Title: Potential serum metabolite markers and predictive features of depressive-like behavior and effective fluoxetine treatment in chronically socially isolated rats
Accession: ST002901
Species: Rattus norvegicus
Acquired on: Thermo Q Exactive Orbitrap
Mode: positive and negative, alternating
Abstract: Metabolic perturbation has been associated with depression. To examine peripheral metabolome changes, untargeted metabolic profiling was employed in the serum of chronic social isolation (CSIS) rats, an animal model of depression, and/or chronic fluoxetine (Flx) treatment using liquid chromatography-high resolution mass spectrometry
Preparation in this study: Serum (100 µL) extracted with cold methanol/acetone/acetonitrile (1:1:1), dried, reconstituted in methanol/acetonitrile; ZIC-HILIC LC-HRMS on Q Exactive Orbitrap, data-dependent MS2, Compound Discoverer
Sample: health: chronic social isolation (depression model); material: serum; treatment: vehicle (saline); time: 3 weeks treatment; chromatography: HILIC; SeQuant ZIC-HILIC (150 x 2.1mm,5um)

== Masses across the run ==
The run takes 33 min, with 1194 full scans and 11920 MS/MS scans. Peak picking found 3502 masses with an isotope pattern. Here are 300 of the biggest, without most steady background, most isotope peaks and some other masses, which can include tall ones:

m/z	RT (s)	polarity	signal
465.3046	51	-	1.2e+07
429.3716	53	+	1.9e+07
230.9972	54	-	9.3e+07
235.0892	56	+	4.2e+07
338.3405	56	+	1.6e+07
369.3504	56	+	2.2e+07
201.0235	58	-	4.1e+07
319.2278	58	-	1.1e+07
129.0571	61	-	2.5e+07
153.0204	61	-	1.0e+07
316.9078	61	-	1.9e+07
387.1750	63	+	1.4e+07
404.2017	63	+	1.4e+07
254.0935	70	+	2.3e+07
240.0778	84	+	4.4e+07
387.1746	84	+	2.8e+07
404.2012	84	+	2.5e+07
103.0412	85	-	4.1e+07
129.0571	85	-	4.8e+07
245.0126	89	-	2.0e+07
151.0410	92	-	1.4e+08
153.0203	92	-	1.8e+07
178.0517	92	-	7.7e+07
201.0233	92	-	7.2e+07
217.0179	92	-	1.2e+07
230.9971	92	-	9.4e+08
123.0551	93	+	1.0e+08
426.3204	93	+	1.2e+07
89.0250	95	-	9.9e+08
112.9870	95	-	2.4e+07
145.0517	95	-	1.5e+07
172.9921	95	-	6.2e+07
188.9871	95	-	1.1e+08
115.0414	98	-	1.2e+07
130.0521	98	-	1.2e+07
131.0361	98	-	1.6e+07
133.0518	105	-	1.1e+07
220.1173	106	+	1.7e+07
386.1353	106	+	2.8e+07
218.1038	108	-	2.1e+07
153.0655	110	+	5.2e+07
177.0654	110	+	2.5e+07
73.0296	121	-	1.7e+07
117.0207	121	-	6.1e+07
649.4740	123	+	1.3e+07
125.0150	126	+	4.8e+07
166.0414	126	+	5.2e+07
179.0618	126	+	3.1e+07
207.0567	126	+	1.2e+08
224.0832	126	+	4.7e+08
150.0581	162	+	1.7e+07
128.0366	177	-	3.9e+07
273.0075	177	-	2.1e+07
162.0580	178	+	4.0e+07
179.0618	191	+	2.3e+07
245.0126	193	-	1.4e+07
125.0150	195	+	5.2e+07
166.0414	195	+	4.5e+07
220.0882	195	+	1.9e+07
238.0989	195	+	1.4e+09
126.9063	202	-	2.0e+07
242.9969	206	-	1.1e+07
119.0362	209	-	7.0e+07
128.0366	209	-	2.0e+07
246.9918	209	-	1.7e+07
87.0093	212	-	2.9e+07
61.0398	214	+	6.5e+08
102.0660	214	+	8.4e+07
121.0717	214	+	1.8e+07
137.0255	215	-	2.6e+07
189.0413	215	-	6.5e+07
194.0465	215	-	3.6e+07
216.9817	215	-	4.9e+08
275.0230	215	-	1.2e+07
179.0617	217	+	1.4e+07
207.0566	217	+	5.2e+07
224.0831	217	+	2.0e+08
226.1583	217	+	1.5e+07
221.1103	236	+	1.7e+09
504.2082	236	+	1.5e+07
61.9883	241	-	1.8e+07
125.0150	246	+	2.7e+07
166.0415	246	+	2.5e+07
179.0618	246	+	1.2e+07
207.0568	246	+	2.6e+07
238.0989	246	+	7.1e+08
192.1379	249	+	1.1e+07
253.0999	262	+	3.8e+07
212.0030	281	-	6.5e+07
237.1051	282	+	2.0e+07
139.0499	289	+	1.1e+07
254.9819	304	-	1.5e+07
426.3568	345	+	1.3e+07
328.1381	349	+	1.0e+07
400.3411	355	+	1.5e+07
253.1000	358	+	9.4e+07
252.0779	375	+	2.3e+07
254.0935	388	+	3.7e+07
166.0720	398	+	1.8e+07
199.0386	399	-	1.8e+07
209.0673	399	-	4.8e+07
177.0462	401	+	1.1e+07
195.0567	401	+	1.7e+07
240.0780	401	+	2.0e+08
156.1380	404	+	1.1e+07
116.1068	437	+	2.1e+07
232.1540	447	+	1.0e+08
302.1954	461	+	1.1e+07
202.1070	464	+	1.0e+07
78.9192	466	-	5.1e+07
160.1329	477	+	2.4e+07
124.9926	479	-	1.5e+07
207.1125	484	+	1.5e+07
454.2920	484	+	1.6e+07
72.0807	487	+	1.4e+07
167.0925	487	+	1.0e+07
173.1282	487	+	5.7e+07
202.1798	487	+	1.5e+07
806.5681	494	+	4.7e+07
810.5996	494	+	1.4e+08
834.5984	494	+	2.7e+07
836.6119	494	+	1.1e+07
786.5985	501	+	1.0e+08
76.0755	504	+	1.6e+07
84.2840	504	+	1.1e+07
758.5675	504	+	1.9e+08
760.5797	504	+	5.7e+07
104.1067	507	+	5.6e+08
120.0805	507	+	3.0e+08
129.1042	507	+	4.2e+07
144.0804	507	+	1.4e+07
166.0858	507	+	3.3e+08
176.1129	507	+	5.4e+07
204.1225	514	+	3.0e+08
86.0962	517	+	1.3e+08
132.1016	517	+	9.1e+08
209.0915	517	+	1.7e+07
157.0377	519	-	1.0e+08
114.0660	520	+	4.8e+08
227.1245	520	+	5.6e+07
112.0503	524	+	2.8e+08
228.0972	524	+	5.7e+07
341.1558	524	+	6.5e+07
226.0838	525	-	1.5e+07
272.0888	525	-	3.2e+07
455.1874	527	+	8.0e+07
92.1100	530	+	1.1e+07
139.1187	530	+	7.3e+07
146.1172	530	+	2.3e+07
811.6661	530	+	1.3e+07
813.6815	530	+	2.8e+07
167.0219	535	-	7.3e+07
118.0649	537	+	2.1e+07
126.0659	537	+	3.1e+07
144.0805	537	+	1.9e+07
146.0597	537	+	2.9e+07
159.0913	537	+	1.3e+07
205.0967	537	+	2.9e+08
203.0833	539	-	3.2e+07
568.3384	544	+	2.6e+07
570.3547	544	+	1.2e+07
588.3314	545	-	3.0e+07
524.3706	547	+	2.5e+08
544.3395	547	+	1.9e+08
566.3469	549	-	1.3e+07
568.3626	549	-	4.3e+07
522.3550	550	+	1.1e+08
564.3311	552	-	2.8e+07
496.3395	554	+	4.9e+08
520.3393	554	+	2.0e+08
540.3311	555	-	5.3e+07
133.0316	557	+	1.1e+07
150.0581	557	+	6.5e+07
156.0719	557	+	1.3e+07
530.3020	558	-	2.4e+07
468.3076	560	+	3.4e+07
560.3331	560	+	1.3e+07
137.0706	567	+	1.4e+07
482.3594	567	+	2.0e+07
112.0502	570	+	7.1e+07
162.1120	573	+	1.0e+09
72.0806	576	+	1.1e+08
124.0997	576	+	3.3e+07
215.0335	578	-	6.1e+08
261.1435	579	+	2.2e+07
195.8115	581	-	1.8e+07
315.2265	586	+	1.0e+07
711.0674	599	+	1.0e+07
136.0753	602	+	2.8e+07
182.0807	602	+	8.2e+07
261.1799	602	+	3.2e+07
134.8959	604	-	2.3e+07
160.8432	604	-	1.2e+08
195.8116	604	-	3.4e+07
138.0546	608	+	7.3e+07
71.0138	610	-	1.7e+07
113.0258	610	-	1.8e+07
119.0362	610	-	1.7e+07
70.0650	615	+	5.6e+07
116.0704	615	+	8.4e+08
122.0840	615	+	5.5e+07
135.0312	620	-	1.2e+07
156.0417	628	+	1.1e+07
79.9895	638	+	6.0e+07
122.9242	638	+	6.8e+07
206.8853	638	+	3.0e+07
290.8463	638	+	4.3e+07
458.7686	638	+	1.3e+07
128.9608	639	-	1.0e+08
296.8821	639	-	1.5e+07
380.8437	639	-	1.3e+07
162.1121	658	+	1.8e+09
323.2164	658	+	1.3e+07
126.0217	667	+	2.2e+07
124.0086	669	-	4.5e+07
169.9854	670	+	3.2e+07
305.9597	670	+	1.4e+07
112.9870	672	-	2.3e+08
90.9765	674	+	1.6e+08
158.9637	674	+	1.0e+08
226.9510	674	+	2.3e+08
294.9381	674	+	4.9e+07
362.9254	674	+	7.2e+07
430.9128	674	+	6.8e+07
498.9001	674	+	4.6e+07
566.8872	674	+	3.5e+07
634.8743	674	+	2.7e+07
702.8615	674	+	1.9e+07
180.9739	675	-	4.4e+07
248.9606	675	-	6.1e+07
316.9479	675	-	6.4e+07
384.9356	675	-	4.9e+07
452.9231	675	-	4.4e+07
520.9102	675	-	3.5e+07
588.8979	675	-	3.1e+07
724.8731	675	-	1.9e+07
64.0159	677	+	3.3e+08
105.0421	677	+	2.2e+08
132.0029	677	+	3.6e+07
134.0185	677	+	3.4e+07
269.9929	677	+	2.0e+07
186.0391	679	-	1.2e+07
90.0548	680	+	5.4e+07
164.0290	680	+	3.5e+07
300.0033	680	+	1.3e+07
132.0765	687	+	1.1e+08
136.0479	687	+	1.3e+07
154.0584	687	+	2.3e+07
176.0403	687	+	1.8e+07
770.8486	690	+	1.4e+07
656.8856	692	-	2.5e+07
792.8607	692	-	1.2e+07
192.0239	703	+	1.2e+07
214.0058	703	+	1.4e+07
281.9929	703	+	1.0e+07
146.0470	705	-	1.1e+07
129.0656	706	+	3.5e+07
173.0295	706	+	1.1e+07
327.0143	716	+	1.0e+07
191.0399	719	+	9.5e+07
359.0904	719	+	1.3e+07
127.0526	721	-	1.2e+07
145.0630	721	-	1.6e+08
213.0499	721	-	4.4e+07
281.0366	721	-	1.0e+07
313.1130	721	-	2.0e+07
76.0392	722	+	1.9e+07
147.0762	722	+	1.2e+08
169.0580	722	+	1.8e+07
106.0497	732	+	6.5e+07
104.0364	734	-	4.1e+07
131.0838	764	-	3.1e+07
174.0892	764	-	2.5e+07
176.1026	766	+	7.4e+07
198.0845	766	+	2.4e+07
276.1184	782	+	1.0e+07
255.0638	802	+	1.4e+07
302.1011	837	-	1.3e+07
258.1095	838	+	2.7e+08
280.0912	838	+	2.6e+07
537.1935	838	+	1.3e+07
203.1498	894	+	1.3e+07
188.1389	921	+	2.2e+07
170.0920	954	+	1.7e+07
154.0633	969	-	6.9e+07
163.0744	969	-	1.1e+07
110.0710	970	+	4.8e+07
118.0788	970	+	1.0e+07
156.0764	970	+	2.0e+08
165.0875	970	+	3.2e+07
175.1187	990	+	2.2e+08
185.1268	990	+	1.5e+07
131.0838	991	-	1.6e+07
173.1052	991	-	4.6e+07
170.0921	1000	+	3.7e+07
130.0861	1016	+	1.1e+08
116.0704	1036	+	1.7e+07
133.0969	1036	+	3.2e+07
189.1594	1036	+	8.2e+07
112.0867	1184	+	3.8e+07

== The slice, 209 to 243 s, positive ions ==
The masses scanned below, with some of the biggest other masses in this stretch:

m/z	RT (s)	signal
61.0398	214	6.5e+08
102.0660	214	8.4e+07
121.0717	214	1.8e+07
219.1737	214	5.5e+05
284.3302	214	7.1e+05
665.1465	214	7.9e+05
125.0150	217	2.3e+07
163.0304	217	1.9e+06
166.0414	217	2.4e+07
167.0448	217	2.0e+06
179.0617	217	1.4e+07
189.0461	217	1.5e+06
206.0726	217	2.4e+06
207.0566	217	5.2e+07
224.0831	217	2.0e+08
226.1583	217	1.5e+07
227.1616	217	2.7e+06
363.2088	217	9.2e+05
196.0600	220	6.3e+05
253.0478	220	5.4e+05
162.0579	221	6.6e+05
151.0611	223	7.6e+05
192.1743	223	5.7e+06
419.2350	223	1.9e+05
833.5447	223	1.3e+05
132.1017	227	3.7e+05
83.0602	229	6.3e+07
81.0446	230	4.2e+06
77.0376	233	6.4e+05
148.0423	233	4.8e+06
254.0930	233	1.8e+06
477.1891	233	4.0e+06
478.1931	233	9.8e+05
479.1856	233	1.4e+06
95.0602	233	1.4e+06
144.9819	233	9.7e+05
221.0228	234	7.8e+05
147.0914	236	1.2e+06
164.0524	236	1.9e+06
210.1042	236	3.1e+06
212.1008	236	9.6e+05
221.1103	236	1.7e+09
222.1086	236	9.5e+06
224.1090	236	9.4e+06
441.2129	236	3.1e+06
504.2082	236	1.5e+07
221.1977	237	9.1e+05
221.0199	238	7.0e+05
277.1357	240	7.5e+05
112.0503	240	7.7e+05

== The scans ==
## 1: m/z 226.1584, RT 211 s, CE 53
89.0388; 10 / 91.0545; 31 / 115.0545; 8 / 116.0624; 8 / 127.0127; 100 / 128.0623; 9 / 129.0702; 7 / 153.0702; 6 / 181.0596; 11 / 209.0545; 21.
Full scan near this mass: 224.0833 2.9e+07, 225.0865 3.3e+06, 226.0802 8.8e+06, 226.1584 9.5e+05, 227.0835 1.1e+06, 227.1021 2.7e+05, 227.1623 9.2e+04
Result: Tentative composition C16H20N+. This spectrum alone may not be enough to confirm it. Much of the strong signal is not assigned to this ion. The spectrum may be mixed.

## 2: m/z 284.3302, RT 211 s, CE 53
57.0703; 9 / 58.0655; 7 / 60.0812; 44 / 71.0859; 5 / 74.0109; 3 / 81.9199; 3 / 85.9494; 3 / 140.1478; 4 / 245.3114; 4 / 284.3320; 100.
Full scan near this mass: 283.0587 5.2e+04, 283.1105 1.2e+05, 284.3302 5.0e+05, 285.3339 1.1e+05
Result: Ion C19H42N+, likely [M]+ of C19H42N; structure open. (p = 0.97).
Peak formulas, by exact mass: 57.0703 C4H9+; 58.0655 C3H8N+; 60.0812 C3H10N+; 71.0859 C5H11+; 284.3320 precursor
Structure candidates for C19H42N [M]+, most likely first: cetrimonium, CCCCCCCCCCCCCCCC[N+](C)(C)C, p=17%; something else, p=83%

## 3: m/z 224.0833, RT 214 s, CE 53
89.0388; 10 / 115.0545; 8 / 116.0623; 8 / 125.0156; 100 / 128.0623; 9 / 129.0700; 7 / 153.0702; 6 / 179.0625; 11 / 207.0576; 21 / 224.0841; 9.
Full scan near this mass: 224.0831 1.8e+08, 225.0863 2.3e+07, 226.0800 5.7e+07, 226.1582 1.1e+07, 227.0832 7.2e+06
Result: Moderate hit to Norketamine, NC1(c2ccccc2Cl)CCCCC1=O; C12H14ClNO as [M+H]+. The formula is firmer than the structure.
Peak formulas, by exact mass: 115.0545 C9H7+; 125.0156 C7H6Cl+; 129.0700 C10H9+; 179.0625 C11H12Cl+; 207.0576 C12H12ClO+; 224.0841 precursor

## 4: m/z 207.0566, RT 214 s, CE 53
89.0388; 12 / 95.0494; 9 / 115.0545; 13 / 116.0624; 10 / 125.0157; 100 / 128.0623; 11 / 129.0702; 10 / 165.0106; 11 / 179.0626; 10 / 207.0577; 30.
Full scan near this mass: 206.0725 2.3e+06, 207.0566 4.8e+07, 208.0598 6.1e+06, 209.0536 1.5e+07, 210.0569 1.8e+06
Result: Comes out with scan 3, and together they fit one molecule, C12H14ClNO, as [M+H]+ there and [M+H-NH3]+ here. The ion is then C12H12ClO+.
Peak formulas, by exact mass: 89.0388 C7H5+; 95.0494 C6H7O+; 115.0545 C9H7+; 116.0624 C9H8+•; 125.0157 C7H6Cl+; 128.0623 C10H8+•; 129.0702 C10H9+; 165.0106 C9H6ClO+; 179.0626 C11H12Cl+; 207.0577 precursor
Structure candidates for C12H13ClO2 [M+H-H2O]+, most likely first: 2-(2-chlorophenyl)-2-hydroxycyclohexan-1-one, O=C1CCCCC1(O)c1ccccc1Cl, p=15%; something else, p=85%

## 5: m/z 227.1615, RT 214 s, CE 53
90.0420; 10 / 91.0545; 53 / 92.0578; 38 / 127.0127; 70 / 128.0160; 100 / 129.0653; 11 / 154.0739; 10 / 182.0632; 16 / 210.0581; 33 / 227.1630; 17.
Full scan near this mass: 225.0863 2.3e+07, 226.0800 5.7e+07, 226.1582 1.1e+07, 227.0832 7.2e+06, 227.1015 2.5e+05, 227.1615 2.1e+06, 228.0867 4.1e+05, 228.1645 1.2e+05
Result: No confident formula. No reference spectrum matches. The spectrum may be mixed.

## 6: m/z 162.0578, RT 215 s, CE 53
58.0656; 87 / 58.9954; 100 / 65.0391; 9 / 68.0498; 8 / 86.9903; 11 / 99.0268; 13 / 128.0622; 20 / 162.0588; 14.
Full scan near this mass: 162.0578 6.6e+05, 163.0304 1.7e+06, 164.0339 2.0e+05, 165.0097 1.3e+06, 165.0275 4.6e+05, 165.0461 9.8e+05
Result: The ion is C6H12NO2S+. (p = 1.00).
Peak formulas, by exact mass: 58.0656 C3H8N+; 58.9954 C2H3S+; 65.0391 C5H5+; 68.0498 C4H6N+; 86.9903 C3H3OS+; 99.0268 C5H7S+; 162.0588 precursor

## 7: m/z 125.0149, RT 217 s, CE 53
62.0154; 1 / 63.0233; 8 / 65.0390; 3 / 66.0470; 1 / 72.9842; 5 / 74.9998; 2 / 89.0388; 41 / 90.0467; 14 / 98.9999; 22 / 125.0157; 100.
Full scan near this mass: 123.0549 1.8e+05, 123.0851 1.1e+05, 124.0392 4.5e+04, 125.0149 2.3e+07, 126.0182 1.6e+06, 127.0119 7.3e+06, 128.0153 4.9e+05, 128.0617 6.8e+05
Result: Comes out with scan 3, whose fragments include this mass, so it may be a piece formed before the scan. From this scan alone: The ion is C7H6Cl+. (p = 0.99).
Peak formulas, by exact mass: 63.0233 C5H3+; 65.0390 C5H5+; 72.9842 C3H2Cl+; 74.9998 C3H4Cl+; 89.0388 C7H5+; 90.0467 C7H6+•; 98.9999 C5H4Cl+; 125.0157 precursor

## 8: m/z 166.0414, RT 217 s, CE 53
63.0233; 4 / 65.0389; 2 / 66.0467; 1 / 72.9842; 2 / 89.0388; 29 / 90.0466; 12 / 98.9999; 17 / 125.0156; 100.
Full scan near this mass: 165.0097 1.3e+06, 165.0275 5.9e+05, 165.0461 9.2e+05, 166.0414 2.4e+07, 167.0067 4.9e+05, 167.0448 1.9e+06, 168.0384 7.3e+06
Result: The ion is C9H9ClN+. (p = 0.99). Class: Benzene and substituted derivatives.
Peak formulas, by exact mass: 63.0233 C5H3+; 89.0388 C7H5+; 90.0466 C7H6+•; 98.9999 C5H4Cl+; 125.0156 C7H6Cl+

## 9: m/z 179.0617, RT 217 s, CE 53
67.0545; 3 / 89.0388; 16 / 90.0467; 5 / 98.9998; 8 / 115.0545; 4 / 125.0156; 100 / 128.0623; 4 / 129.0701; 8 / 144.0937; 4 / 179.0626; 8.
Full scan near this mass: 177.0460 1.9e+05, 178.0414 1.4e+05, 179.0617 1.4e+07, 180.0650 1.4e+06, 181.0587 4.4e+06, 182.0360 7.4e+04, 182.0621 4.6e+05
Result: Appears at about the same time as scan 3, which has this ion among its fragments, so it may be a piece broken off in the ion source. Without that clue: The ion is C11H12Cl+. May be an in-source fragment. (p = 0.99).
Peak formulas, by exact mass: 89.0388 C7H5+; 98.9998 C5H4Cl+; 115.0545 C9H7+; 125.0156 C7H6Cl+; 129.0701 C10H9+; 179.0626 precursor

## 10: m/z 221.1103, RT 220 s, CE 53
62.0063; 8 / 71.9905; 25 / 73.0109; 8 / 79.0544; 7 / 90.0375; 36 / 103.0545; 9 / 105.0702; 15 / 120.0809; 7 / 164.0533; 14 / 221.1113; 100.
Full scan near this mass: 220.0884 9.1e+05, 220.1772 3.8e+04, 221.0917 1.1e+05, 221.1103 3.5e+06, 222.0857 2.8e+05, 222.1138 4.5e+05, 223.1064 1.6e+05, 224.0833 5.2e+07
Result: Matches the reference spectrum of Xylazine. Formula C12H16N2S, ion [M+H]+, structure Cc1cccc(C)c1NC1=NCCCS1. Regioisomers cannot be ruled out by MS2.
Peak formulas, by exact mass: 62.0063 CH4NS+; 71.9905 C2H2NS+; 73.0109 C3H5S+; 90.0375 C3H8NS+; 103.0545 C8H7+; 105.0702 C8H9+ (*c1c(C)cccc1C); 120.0809 C8H10N+ (*Nc1c(C)cccc1C); 164.0533 C9H10NS+; 221.1113 precursor

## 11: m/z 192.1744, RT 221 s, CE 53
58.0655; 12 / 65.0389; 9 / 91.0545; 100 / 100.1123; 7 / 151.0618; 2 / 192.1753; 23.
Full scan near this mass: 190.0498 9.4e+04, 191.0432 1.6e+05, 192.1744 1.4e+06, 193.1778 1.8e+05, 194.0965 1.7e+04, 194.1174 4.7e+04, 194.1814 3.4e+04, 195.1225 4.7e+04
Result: The ion is C13H22N+. (p = 1.00).
Peak formulas, by exact mass: 58.0655 C3H8N+; 65.0389 C5H5+; 91.0545 C7H7+; 100.1123 C6H14N+; 192.1753 precursor

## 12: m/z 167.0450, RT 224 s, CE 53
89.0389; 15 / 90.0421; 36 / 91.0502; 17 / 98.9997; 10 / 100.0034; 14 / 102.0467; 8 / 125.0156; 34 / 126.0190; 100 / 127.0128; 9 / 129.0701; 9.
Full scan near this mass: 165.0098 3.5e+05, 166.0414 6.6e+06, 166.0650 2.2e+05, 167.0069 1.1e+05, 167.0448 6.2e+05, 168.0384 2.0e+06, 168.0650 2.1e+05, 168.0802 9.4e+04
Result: The ion is C9H9ClN+. The selected precursor is its M+1 isotope peak.

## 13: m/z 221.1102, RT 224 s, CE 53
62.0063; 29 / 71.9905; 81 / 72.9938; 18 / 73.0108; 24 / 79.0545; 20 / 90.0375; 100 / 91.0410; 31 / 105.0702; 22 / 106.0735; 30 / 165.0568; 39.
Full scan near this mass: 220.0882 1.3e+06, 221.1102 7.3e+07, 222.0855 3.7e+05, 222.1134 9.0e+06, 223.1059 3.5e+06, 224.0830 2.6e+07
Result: Xylazine, Cc1cccc(C)c1NC1=NCCCS1; C12H16N2S, [M+H]+. No standard was run. (p = 0.92). Class: Benzene and substituted derivatives.
Peak formulas, by exact mass: 62.0063 CH4NS+; 71.9905 C2H2NS+; 73.0108 C3H5S+; 79.0545 C6H7+; 90.0375 C3H8NS+; 105.0702 C8H9+ (*c1c(C)cccc1C)
Structure candidates for C12H16N2S [M+H]+, most likely first: Xylazine, Cc1cccc(C)c1NC1=NCCCS1, p=92%; something else, p=8%

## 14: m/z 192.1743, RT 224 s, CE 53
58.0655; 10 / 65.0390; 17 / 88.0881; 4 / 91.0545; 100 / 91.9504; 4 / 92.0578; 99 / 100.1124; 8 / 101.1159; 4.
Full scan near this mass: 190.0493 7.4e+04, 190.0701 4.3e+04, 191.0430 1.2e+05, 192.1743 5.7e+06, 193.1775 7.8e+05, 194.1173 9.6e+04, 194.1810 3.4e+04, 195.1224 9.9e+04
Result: The ion is C13H22N+. (p = 1.00). Class: Benzene and substituted derivatives.
Peak formulas, by exact mass: 58.0655 C3H8N+; 65.0390 C5H5+; 91.0545 C7H7+; 100.1124 C6H14N+
Structure candidates for C13H22N [M]+, most likely first: benzyl-butyl-dimethylazanium, CCCC[N+](C)(C)Cc1ccccc1, p=46%; CC(C)C[N+](C)(C)Cc1ccccc1 (in silico), p=3%; something else, p=51%

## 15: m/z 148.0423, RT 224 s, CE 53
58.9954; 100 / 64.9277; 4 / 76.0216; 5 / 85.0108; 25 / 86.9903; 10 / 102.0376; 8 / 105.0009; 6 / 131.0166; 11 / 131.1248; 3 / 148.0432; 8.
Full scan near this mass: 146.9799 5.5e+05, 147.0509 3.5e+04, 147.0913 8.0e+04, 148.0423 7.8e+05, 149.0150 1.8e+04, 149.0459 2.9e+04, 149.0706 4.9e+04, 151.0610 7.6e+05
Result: The ion is C5H10NO2S+. (p = 1.00).
Peak formulas, by exact mass: 58.9954 C2H3S+; 76.0216 C2H6NS+; 85.0108 C4H5S+; 86.9903 C3H3OS+; 102.0376 C4H8NS+; 105.0009 C3H5O2S+; 131.0166 C5H7O2S+; 148.0432 precursor

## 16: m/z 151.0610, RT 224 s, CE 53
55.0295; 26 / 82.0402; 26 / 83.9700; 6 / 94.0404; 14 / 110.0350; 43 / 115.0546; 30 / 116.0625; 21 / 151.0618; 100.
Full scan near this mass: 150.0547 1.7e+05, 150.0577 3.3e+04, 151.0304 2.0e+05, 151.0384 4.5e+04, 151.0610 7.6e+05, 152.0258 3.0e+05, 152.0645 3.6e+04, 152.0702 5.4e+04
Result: The ion is C6H7N4O+. (p = 1.00).
Peak formulas, by exact mass: 55.0295 C2H3N2+; 82.0402 C3H4N3+; 94.0404 C4H4N3+; 110.0350 C4H4N3O+; 151.0618 precursor

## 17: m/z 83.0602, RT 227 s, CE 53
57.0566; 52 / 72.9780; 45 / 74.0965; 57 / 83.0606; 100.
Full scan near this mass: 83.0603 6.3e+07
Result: Tentative composition C4H7N2+.

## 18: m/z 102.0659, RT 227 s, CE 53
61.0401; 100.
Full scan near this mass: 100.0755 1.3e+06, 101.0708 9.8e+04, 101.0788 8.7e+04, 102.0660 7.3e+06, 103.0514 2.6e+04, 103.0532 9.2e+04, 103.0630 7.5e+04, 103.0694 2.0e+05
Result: The ion is C3H8N3O+. A better scan would help confirm this. (p = 0.98)

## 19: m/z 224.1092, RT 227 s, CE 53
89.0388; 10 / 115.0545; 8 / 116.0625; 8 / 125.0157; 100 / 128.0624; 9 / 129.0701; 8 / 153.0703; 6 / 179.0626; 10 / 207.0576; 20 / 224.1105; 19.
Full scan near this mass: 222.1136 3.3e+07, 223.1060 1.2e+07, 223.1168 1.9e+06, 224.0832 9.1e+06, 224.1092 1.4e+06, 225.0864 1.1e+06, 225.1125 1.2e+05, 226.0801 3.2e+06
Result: No confident formula. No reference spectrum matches. The spectrum may be mixed.

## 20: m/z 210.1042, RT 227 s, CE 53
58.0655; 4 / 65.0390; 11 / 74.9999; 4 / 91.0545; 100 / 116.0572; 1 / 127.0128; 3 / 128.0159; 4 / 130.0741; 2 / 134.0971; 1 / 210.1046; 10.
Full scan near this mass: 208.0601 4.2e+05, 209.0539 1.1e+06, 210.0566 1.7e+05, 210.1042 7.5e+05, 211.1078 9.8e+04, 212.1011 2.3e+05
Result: Tentative formulas, best first: C12H17ClN+ 0.62. If right, neutral C12H16ClN, [M+H]+. Assuming C12H17ClN+: fragments: 91.0545 C7H7+, 74.9999 C3H4Cl+, 65.0390 C5H5+, 58.0655 C3H8N+. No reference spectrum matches.

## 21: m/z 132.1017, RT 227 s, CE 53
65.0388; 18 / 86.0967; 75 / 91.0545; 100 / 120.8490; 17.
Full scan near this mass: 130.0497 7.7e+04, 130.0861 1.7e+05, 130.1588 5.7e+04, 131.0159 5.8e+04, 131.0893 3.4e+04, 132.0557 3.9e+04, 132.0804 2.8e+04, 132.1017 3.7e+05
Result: Ion C6H14NO2+, likely [M+H]+ of C6H13NO2; structure open. Much of the strong signal is not assigned to this ion.

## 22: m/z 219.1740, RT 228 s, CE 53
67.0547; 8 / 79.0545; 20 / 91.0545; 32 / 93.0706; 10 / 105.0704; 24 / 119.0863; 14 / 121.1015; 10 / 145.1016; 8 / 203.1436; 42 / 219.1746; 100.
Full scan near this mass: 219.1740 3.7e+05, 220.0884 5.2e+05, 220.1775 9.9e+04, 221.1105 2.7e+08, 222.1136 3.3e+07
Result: The ion is C15H23O+. (p = 1.00).
Peak formulas, by exact mass: 67.0547 C5H7+; 79.0545 C6H7+; 91.0545 C7H7+; 93.0706 C7H9+; 105.0704 C8H9+; 119.0863 C9H11+; 121.1015 C9H13+; 145.1016 C11H13+; 203.1436 C14H19O+; 219.1746 precursor

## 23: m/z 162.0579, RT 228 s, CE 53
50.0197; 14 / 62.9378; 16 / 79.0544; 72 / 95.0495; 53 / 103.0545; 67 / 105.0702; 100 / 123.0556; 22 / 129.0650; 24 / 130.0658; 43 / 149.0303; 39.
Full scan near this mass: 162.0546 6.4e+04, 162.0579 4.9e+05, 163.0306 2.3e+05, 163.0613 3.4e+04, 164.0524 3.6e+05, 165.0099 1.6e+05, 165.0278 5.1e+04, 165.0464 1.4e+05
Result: The ion is C6H12NO2S+. A better scan would help confirm this. Much of the strong signal is not assigned to this ion.

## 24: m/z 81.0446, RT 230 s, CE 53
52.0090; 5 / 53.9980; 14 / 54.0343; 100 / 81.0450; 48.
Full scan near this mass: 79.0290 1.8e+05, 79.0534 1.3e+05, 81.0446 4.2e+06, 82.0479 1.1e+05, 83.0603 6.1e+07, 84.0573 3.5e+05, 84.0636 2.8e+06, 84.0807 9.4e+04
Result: Ion C4H5N2+, likely [M+H]+ of C4H4N2; structure open. (p = 0.97).
Peak formulas, by exact mass: 54.0343 C3H4N+; 81.0450 precursor
Structure candidates for C4H4N2 [M+H]+, most likely first: Pyrimidine, c1cncnc1, p=37%; Pyrazine, c1cnccn1, p=25%; Pyridazine, c1ccnnc1, p=9%; something else, p=29%

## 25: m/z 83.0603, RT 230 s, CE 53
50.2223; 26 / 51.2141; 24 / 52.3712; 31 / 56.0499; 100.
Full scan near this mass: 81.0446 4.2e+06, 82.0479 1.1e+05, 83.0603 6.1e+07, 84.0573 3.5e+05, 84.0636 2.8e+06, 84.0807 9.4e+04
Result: Ion C4H7N2+, likely [M+H]+ of C4H6N2; structure open. A better scan would help confirm this. (p = 0.90).
Peak formulas, by exact mass: 56.0499 C3H6N+
Structure candidates for C4H6N2 [M+H]+, most likely first: Fomepizole, Cc1cn[nH]c1, p=34%; 4-methylimidazole, Cc1cnc[nH]1, p=6%; something else, p=60%

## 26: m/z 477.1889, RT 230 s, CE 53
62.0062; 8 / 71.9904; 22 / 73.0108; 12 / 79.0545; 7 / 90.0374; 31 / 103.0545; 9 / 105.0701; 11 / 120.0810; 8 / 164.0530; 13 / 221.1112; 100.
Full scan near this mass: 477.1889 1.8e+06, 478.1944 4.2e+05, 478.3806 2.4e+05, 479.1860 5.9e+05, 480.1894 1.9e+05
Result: Tentative formulas, best first: C20H33N2O9S+ 0.75. Assuming C20H33N2O9S+: assigned ions: 221.1112 C12H17N2S+, 164.0530 C9H10NS+, 120.0810 C8H10N+, 105.0701 C8H9+, 103.0545 C8H7+, 90.0374 C3H8NS+, 79.0545 C6H7+, 73.0108 C3H5S+, 71.9904 C2H2NS+, 62.0062 CH4NS+. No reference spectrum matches.

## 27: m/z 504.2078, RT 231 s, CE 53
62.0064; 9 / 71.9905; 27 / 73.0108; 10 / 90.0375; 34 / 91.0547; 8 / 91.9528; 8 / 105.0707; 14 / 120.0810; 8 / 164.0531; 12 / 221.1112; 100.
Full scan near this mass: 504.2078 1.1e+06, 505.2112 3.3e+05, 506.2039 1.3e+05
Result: No confident formula. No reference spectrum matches.

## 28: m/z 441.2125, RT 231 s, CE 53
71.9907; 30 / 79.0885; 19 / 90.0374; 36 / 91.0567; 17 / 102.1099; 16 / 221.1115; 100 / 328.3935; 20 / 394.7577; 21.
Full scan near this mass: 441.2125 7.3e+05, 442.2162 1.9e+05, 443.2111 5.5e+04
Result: Elutes with scan 10, and the two masses fit one molecule, C12H16N2S, as [M+H]+ there and [2M+H]+ here. The ion is then C24H33N4S2+.
Peak formulas, by exact mass: 71.9907 C2H2NS+; 90.0374 C3H8NS+; 221.1115 C12H17N2S+

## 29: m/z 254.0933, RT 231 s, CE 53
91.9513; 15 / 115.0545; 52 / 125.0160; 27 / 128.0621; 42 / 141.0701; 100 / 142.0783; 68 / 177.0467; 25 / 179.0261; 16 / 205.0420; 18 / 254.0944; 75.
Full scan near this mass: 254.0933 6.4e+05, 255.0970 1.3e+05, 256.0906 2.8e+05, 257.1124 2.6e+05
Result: Ion C13H17ClNO2+, likely [M+H]+ of C13H16ClNO2; structure open. (p = 0.75).
Peak formulas, by exact mass: 115.0545 C9H7+; 125.0160 C7H6Cl+; 128.0621 C10H8+•; 141.0701 C11H9+; 142.0783 C11H10+•; 177.0467 C11H10Cl+; 179.0261 C10H8ClO+; 205.0420 C12H10ClO+; 254.0944 precursor
Structure candidates for C13H16ClNO2 [M+H]+, most likely first: 4-Hydroxyketamine, CNC1(c2ccccc2Cl)CC(O)CCC1=O, p=10%; Cyclohexanone, 2-(2-chlorophenyl)-6-hydroxy-2-(methylamino), CNC1(c2ccccc2Cl)CCCC(O)C1=O, p=10%; CNC1(c2ccccc2Cl)CCC(O)CC1=O, p=9%; something else, p=71%

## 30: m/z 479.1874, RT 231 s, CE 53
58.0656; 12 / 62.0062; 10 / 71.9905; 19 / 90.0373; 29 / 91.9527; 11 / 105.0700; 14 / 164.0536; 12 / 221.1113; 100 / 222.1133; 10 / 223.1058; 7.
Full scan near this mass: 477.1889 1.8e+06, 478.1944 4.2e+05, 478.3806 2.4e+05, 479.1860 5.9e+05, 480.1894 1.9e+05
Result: No confident formula. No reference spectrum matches.

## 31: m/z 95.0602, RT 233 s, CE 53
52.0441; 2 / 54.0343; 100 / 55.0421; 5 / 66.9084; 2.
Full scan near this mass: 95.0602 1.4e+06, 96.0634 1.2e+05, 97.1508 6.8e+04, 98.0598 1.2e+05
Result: The ion is C5H7N2+. (p = 0.98).
Peak formulas, by exact mass: 54.0343 C3H4N+

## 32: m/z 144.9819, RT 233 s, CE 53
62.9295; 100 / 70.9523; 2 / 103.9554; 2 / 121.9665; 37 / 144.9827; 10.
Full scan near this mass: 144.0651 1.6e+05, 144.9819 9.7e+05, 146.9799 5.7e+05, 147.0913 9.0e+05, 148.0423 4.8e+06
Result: Reads as inorganic or metal-containing ion. (p = 0.80)

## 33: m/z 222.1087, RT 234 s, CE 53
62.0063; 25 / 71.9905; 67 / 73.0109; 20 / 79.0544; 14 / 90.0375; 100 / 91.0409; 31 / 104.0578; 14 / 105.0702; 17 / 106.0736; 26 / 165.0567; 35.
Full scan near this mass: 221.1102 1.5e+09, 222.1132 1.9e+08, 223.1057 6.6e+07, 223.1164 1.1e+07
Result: No confident formula. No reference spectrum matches. The spectrum may be mixed.

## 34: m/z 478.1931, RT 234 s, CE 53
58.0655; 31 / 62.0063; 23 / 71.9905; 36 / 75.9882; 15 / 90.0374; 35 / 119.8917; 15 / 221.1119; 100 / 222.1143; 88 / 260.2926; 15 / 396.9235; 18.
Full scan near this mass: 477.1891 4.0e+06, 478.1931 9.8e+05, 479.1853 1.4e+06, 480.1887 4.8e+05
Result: No confident formula. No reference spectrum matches.

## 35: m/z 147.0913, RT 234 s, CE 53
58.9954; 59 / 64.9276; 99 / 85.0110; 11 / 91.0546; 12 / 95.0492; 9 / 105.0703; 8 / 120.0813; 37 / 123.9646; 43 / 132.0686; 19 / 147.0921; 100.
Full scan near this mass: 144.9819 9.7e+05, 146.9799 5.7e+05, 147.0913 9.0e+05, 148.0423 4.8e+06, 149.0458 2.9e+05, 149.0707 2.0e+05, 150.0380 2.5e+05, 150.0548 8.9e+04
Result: Tentative composition C9H11N2+. Much of the strong signal is not assigned to this ion.

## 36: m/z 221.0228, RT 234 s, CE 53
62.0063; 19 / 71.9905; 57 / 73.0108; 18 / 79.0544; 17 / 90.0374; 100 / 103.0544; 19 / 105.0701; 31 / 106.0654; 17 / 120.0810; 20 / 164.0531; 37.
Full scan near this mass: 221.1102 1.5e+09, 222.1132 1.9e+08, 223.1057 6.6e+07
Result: No confident formula. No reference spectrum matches. The spectrum may be mixed.

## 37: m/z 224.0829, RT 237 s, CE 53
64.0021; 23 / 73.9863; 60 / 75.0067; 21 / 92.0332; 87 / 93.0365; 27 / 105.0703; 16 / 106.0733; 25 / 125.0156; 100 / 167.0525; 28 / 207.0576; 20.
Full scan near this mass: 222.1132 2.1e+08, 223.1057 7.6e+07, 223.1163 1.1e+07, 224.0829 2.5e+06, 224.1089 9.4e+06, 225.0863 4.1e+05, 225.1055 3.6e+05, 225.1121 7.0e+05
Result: Likely Norketamine, NC1(c2ccccc2Cl)CCCCC1=O (C12H14ClNO, [M+H]+). The spectrum may be mixed.

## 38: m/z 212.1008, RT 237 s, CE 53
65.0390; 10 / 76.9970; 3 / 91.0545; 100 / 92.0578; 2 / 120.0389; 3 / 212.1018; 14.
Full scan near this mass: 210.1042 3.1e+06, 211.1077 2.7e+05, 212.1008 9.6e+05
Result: No confident formula. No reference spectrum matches.

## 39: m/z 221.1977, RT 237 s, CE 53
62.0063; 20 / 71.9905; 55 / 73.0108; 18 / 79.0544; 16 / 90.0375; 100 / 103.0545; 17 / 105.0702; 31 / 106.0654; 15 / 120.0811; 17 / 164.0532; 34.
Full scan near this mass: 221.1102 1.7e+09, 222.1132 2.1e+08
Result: No confident formula. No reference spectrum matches. The spectrum may be mixed.

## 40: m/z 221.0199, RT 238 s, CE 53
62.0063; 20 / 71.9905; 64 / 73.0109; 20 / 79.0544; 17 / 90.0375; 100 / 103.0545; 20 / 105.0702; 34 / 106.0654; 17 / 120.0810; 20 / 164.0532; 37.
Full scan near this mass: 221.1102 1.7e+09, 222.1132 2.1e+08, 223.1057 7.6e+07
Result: No confident formula. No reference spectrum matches. The spectrum may be mixed.

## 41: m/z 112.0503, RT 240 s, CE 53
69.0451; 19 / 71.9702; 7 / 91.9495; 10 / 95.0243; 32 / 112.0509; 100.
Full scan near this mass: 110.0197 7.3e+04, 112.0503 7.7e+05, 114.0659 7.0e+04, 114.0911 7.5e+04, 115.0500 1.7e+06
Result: Tentatively Cytosine, N=c1ccnc(O)[nH]1 or a related isomer (C4H5N3O, [M+H]+). (p = 0.52).
Peak formulas, by exact mass: 69.0451 C3H5N2+; 95.0243 C4H3N2O+; 112.0509 precursor
Structure candidates for C4H5N3O [M+H]+, most likely first: Cytosine, N=c1ccnc(O)[nH]1, p=44%; Imexon, NC1=NC(=O)N2CC12, p=6%; something else, p=50%

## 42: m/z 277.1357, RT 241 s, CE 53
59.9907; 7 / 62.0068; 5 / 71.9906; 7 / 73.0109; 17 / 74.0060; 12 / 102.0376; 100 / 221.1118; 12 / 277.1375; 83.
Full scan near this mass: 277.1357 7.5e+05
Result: Tentative formulas, best first: C15H21N2OS+ 0.67. If right, neutral C15H20N2OS, [M+H]+. Assuming C15H21N2OS+: fragment formulas: 221.1118 C12H17N2S+, 102.0376 C4H8NS+, 74.0060 C2H4NS+, 73.0109 C3H5S+, 71.9906 C2H2NS+, 62.0068 CH4NS+, 59.9907 CH2NS+. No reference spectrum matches.

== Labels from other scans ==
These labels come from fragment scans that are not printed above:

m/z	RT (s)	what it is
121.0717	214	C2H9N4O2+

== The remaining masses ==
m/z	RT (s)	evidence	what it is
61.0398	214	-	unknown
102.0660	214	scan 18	probably C3H8N3O+
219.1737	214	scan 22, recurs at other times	C15H23O+ (perhaps background, or a peak's tail)
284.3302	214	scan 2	probably C19H42N [M]+
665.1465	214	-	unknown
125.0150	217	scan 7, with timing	C7H6Cl+, probably an in-source fragment of the molecule that gives 224.0831 (likely Norketamine)
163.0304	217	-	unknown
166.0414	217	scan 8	C9H9ClN+
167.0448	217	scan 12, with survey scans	probably an isotope peak of 166.0414
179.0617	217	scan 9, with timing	C11H12Cl+, probably an in-source fragment of the molecule that gives 224.0831 (likely Norketamine)
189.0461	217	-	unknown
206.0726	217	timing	probably [M+H-H2O]+ of the molecule that gives 224.0831 (likely Norketamine)
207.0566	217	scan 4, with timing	probably [M+H-NH3]+ of the molecule that gives 224.0831 (likely Norketamine)
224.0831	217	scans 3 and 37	likely Norketamine, C12H14ClNO [M+H]+ (the spectrum may be mixed)
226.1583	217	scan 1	tentatively C16H20N+ (the spectrum may be mixed)
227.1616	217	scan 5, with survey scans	probably an isotope peak of 226.1583
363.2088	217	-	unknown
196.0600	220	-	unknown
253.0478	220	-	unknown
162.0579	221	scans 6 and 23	C6H12NO2S+
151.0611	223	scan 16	C6H7N4O+
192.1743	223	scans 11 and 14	C13H22N+
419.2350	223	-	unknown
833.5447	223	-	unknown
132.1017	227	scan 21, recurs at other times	probably C6H13NO2 [M+H]+ (the spectrum may be mixed) (perhaps background, or a peak's tail)
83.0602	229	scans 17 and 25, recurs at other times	probably C4H6N2 [M+H]+ (perhaps background, or a peak's tail)
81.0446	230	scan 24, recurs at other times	probably C4H4N2 [M+H]+ (perhaps background, or a peak's tail)
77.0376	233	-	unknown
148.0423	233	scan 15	C5H10NO2S+
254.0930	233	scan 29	probably C13H16ClNO2 [M+H]+
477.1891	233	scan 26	unknown
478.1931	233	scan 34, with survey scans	probably an isotope peak of 477.1891
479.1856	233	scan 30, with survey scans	probably an isotope peak of 477.1891
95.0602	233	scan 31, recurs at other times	C5H7N2+ (perhaps background, or a peak's tail)
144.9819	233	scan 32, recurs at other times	probably an inorganic or metal-containing ion (perhaps background, or a peak's tail)
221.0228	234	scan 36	unknown
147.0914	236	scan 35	tentatively C9H11N2+ (the spectrum may be mixed)
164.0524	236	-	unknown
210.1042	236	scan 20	unknown
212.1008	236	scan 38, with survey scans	probably an isotope peak of 210.1042
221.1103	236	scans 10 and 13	putatively Xylazine, C12H16N2S [M+H]+
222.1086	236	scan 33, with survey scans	probably an isotope peak of 221.1103
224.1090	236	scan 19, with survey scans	probably an isotope peak of 221.1103
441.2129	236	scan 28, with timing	probably [2M+H]+ of the molecule that gives 221.1103 (putatively Xylazine)
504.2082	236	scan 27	unknown
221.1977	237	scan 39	unknown
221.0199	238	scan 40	unknown
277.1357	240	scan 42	unknown
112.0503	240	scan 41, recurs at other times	tentatively Cytosine or an isomer, C4H5N3O [M+H]+ (perhaps background, or a peak's tail)

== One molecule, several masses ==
- At 217 s, 5 masses probably come from one molecule, likely Norketamine (C12H14ClNO): 224.0831 [M+H]+, 206.0726 [M+H-H2O]+, 207.0566 [M+H-NH3]+, 125.0150 fragment and 179.0617 fragment.
- At 236 s, 2 masses probably come from one molecule, putatively Xylazine (C12H16N2S): 221.1103 [M+H]+ and 441.2129 [2M+H]+.